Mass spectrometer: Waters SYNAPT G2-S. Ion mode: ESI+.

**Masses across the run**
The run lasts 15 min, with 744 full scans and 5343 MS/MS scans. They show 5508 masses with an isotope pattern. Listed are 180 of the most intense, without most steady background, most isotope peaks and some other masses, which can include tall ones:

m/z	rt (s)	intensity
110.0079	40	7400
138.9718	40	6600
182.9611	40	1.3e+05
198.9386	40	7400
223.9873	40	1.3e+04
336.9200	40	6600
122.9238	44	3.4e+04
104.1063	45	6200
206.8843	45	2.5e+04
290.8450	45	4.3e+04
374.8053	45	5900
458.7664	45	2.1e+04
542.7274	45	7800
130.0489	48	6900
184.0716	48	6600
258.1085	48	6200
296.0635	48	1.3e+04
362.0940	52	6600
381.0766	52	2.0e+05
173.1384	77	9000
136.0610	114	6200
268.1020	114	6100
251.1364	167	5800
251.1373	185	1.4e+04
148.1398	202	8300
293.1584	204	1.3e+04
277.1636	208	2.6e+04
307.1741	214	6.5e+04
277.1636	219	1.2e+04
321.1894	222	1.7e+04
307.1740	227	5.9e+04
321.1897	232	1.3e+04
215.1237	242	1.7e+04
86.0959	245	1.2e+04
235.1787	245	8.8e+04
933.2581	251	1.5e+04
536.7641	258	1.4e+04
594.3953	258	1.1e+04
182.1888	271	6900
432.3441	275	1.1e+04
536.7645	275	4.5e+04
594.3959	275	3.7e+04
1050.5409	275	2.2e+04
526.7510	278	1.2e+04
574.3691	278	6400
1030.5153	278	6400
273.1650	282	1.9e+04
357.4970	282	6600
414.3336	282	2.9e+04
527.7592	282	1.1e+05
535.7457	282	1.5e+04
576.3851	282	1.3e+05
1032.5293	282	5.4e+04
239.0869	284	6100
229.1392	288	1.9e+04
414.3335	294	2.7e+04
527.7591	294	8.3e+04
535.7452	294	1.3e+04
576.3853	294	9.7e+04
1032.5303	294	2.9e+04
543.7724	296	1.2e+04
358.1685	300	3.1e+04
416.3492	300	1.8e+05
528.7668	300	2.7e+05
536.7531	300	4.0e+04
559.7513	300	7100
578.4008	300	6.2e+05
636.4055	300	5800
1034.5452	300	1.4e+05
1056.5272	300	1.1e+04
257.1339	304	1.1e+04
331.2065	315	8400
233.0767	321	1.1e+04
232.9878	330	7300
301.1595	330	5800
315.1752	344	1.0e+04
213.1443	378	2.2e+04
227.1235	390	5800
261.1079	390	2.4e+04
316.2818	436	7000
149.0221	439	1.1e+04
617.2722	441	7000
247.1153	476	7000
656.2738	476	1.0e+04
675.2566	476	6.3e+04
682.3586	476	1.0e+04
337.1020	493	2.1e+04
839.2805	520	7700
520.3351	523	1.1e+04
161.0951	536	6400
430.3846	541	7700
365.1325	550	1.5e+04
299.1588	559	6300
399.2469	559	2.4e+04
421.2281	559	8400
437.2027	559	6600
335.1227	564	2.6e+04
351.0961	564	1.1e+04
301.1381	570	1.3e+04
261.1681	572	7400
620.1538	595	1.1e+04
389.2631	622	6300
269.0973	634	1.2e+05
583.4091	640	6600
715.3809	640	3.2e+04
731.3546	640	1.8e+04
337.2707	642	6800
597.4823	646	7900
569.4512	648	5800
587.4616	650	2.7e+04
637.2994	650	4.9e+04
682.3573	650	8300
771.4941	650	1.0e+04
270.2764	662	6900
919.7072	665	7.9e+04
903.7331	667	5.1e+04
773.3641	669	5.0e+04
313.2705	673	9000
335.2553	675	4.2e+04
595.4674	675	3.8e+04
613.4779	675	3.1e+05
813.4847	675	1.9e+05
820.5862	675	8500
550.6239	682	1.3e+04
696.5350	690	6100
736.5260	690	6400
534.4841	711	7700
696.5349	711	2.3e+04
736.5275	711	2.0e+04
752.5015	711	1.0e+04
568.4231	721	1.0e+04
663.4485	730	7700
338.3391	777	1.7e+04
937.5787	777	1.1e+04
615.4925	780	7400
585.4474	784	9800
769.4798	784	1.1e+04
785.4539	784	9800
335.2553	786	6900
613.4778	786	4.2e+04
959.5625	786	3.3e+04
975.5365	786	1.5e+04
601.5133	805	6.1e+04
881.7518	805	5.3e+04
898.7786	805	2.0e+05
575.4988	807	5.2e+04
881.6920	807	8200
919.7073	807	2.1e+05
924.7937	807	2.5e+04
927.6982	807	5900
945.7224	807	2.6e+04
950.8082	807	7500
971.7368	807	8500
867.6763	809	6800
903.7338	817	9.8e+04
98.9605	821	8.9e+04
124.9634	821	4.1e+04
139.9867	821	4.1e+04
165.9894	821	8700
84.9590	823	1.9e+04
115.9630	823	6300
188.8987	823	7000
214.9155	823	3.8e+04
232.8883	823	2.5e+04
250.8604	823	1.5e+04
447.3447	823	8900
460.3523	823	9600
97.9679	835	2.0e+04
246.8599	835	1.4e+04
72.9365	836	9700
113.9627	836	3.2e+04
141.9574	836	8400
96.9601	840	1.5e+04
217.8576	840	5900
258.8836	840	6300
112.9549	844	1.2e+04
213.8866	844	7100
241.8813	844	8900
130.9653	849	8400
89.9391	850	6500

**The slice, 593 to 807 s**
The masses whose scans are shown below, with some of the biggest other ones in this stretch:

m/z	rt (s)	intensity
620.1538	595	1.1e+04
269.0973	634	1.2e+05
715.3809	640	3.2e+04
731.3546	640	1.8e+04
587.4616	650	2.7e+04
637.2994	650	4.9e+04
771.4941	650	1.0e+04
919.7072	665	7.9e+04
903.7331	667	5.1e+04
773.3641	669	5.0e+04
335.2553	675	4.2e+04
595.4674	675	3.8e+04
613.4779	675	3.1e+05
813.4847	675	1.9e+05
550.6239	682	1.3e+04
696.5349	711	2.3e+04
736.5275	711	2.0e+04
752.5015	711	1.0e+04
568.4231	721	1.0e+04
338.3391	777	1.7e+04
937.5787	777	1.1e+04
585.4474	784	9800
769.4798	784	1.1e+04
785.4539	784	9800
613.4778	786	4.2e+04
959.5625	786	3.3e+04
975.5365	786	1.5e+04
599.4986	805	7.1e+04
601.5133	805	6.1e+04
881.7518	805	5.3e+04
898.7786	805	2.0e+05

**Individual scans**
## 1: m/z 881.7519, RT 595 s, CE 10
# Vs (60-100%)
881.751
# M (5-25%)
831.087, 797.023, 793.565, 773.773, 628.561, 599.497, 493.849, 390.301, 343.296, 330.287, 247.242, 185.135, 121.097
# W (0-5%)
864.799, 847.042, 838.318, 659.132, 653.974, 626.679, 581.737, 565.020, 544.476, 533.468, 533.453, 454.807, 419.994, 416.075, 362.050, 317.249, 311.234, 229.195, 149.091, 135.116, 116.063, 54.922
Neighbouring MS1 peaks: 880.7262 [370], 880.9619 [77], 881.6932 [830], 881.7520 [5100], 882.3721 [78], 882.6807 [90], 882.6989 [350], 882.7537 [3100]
Best ion formula, uncertain: C57H101O6+. A better scan would help confirm this.

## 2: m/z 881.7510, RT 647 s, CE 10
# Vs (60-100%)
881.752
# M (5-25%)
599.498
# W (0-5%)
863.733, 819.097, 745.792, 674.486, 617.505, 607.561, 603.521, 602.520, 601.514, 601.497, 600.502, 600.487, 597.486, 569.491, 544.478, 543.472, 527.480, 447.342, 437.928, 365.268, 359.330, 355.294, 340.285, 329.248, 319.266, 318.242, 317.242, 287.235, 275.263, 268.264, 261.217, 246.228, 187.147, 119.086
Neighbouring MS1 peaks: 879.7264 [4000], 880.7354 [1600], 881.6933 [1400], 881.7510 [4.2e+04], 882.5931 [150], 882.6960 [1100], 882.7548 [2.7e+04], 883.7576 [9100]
Ion C57H101O6+, likely [M+H]+ of C57H100O6; structure open.

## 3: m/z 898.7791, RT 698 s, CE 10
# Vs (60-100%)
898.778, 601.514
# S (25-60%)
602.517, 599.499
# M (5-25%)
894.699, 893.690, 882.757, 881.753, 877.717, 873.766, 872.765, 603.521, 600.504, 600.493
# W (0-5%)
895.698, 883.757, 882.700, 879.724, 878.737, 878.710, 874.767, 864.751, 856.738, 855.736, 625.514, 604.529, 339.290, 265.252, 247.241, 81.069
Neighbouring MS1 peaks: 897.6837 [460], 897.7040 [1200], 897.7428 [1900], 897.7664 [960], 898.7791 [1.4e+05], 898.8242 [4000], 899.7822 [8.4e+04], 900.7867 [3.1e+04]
This mass peaks at the same time as that of scan 2, and the two masses fit one molecule, C57H100O6, as [M+H]+ there and [M+NH4]+ here. So this ion is probably C57H104NO6+.

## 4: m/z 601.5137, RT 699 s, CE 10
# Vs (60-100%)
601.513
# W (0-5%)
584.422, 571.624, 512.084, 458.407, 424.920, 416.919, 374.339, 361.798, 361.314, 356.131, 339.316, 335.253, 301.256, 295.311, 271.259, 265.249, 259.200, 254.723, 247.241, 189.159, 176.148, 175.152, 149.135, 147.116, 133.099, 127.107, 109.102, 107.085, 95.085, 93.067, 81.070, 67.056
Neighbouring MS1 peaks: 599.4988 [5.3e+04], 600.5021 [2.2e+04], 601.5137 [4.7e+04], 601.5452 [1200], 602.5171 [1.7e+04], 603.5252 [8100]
This mass peaks at the same time as that of scan 2, whose fragments include this mass, so it may be a piece broken off in the ion source. Going by this scan only: Best ion formula, uncertain: C39H69O4+.

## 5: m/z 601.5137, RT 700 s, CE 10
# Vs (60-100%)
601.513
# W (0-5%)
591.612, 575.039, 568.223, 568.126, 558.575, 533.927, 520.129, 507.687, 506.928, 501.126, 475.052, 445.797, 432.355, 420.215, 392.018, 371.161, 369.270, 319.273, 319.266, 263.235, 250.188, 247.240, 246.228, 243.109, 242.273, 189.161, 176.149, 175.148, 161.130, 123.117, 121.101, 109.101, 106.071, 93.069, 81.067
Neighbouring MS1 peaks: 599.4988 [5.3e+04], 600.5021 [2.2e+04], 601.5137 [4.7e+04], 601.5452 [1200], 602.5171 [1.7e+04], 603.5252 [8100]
This mass peaks at the same time as that of scan 2, whose fragments include this mass, so it may be a piece formed before the scan. Going by this scan only: Ion C39H69O4+, likely [M+H-H2O]+ of C39H70O5; structure open.

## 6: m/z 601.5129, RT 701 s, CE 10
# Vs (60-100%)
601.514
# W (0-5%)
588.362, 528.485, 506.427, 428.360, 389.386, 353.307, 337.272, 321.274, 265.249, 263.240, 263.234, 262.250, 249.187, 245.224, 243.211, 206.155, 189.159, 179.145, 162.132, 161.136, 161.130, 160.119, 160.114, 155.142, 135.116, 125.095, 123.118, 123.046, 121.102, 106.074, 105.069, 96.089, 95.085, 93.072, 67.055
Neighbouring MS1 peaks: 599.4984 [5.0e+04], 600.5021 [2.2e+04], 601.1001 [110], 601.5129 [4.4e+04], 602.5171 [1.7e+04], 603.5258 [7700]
This mass peaks at the same time as that of scan 2, whose fragments include this mass, so it may be a piece broken off in the ion source. From this scan alone: Best ion formula, uncertain: C39H69O4+.

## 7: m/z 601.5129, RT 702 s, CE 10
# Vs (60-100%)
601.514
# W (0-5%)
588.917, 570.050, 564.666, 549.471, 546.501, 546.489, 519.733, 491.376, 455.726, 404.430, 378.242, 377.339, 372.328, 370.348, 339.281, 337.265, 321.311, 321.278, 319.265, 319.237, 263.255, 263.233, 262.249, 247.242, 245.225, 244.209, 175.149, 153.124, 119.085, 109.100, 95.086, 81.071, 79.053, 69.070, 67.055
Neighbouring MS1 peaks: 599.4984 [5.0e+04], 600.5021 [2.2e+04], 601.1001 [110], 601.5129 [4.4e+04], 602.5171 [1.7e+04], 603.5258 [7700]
This mass peaks at the same time as that of scan 2, whose fragments include this mass, so it may be a piece formed before the scan. Going by this scan only: Best ion formula, uncertain: C39H69O4+. A better scan would help confirm this.

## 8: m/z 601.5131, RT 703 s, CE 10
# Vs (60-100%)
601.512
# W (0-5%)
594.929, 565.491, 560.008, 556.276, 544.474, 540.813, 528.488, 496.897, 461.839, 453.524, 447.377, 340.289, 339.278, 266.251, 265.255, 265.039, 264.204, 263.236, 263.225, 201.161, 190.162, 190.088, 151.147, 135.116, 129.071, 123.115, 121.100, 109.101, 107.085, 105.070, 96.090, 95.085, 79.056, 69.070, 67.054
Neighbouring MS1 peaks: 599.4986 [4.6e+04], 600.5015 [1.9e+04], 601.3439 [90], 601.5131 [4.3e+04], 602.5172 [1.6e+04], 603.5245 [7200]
This mass peaks at the same time as that of scan 2, whose fragments include this mass, so it may be a piece broken off in the ion source. Going by this scan only: Best ion formula, uncertain: C39H69O4+. A better scan would help confirm this.

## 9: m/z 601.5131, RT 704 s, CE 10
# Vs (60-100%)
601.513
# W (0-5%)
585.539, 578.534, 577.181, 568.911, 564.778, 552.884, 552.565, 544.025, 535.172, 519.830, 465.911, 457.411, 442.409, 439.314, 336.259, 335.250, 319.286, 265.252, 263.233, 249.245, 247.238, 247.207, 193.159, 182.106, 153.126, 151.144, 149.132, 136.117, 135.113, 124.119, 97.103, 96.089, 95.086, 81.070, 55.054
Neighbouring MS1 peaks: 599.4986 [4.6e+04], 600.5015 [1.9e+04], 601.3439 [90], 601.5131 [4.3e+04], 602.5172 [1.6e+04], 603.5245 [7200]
This mass peaks at the same time as that of scan 2, whose fragments include this mass, so it may be a piece formed before the scan. Going by this scan only: Best ion formula, uncertain: C39H69O4+.

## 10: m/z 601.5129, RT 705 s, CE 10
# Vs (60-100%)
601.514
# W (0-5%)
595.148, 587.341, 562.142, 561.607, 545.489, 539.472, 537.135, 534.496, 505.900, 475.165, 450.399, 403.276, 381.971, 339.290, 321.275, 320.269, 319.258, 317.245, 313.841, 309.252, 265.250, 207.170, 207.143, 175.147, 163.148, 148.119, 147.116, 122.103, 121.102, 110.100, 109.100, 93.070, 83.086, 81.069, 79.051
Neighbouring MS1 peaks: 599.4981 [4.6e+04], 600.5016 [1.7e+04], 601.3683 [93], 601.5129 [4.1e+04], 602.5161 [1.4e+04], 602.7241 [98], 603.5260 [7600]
This mass peaks at the same time as that of scan 2, which has this ion among its fragments, so it may be a piece broken off in the ion source. Going by this scan only: Best ion formula, uncertain: C39H69O4+. A better scan would help confirm this.

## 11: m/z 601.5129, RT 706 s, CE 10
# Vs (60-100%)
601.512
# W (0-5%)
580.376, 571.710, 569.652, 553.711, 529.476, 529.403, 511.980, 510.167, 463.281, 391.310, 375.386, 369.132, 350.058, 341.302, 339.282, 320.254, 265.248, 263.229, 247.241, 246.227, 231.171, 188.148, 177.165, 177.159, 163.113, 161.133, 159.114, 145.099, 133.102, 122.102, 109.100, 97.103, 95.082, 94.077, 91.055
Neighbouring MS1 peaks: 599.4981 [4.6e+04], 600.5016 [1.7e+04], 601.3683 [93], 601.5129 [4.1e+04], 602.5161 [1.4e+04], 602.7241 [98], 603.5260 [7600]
This mass peaks at the same time as that of scan 2, which has this ion among its fragments, so it may be a piece broken off in the ion source. From this scan alone: Not annotated.

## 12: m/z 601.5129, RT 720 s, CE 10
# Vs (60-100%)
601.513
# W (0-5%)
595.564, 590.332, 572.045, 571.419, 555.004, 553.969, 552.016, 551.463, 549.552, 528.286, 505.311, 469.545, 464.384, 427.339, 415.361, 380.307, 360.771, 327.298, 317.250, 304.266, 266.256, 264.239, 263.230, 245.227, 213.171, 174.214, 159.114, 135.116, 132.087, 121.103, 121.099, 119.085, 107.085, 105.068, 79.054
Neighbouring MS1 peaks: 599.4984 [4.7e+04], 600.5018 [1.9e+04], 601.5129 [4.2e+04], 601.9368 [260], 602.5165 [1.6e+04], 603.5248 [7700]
This mass peaks at the same time as that of scan 2, which has this ion among its fragments, so it may be a piece formed before the scan. From this scan alone: Best ion formula, uncertain: C39H69O4+. A better scan would help confirm this.

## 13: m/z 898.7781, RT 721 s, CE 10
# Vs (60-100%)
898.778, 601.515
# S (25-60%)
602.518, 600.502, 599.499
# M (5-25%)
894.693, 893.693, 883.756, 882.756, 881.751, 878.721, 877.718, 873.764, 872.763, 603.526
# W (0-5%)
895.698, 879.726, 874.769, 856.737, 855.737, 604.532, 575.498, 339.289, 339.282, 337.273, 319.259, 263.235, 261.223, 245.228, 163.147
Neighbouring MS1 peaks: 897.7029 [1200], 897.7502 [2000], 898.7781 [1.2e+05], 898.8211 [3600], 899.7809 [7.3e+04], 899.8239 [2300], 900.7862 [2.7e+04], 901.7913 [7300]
This mass peaks at the same time as that of scan 2, and together they fit one molecule, C57H100O6, as [M+H]+ there and [M+NH4]+ here. triacylglycerol; TG 54:5; C57H100O6; [M+NH4]+.

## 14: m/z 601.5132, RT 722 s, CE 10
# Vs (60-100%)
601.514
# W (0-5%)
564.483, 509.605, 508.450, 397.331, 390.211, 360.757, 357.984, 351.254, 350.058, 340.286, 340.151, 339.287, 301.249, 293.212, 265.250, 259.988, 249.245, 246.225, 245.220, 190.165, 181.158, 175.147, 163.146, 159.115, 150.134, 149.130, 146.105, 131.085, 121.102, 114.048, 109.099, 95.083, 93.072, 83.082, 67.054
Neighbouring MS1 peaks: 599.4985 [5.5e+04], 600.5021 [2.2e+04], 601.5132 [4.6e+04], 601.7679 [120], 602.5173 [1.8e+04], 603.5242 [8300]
Elutes with scan 13, whose fragments include this mass, so it may be a piece formed before the scan. Without that clue: Best ion formula, uncertain: C39H69O4+. A better scan would help confirm this.

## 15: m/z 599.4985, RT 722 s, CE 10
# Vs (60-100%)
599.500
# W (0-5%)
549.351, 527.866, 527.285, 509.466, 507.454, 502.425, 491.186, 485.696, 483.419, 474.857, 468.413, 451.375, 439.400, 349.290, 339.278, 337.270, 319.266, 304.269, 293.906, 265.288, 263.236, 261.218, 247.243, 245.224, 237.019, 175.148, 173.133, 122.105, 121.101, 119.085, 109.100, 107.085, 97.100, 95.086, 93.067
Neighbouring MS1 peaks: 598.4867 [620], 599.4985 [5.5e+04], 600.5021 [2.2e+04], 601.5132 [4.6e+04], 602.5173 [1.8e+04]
Comes out with scan 13, whose fragments include this mass, so it may be a piece broken off in the ion source. Without that clue: Best ion formula, uncertain: C39H67O4+. Estimated probability 0.57.

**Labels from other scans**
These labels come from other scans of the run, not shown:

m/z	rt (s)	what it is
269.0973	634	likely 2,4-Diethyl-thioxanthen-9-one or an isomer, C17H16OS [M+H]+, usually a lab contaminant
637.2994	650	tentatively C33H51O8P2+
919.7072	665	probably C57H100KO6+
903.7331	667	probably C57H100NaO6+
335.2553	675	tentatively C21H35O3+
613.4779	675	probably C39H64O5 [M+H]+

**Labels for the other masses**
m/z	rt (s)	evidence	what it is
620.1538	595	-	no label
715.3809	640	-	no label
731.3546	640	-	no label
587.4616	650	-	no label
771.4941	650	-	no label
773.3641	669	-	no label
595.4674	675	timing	probably [M+H-H2O]+ of the molecule that gives 613.4779 (C39H64O5)
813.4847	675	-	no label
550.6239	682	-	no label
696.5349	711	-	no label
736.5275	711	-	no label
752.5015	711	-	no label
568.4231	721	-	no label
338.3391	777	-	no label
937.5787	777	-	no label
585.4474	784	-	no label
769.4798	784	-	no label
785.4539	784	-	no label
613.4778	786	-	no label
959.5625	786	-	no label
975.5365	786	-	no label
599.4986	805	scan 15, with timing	C39H67O4+, probably an in-source fragment of the molecule that gives 898.7786 (TG 54:5)
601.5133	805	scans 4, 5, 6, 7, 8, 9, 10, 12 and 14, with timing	C39H69O4+, probably an in-source fragment of the molecule that gives 898.7786 (TG 54:5)
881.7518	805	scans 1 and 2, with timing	probably [M+H]+ of the molecule that gives 898.7786 (TG 54:5)
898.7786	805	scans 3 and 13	TG 54:5, C57H100O6 [M+NH4]+

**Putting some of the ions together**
- At 675 s, 2 masses probably come from one molecule, C39H64O5: 613.4779 [M+H]+ and 595.4674 [M+H-H2O]+.
- At 805 s, 4 masses probably come from one molecule, TG 54:5 (C57H100O6): 898.7786 [M+NH4]+, 881.7518 [M+H]+, 599.4986 fragment and 601.5133 fragment.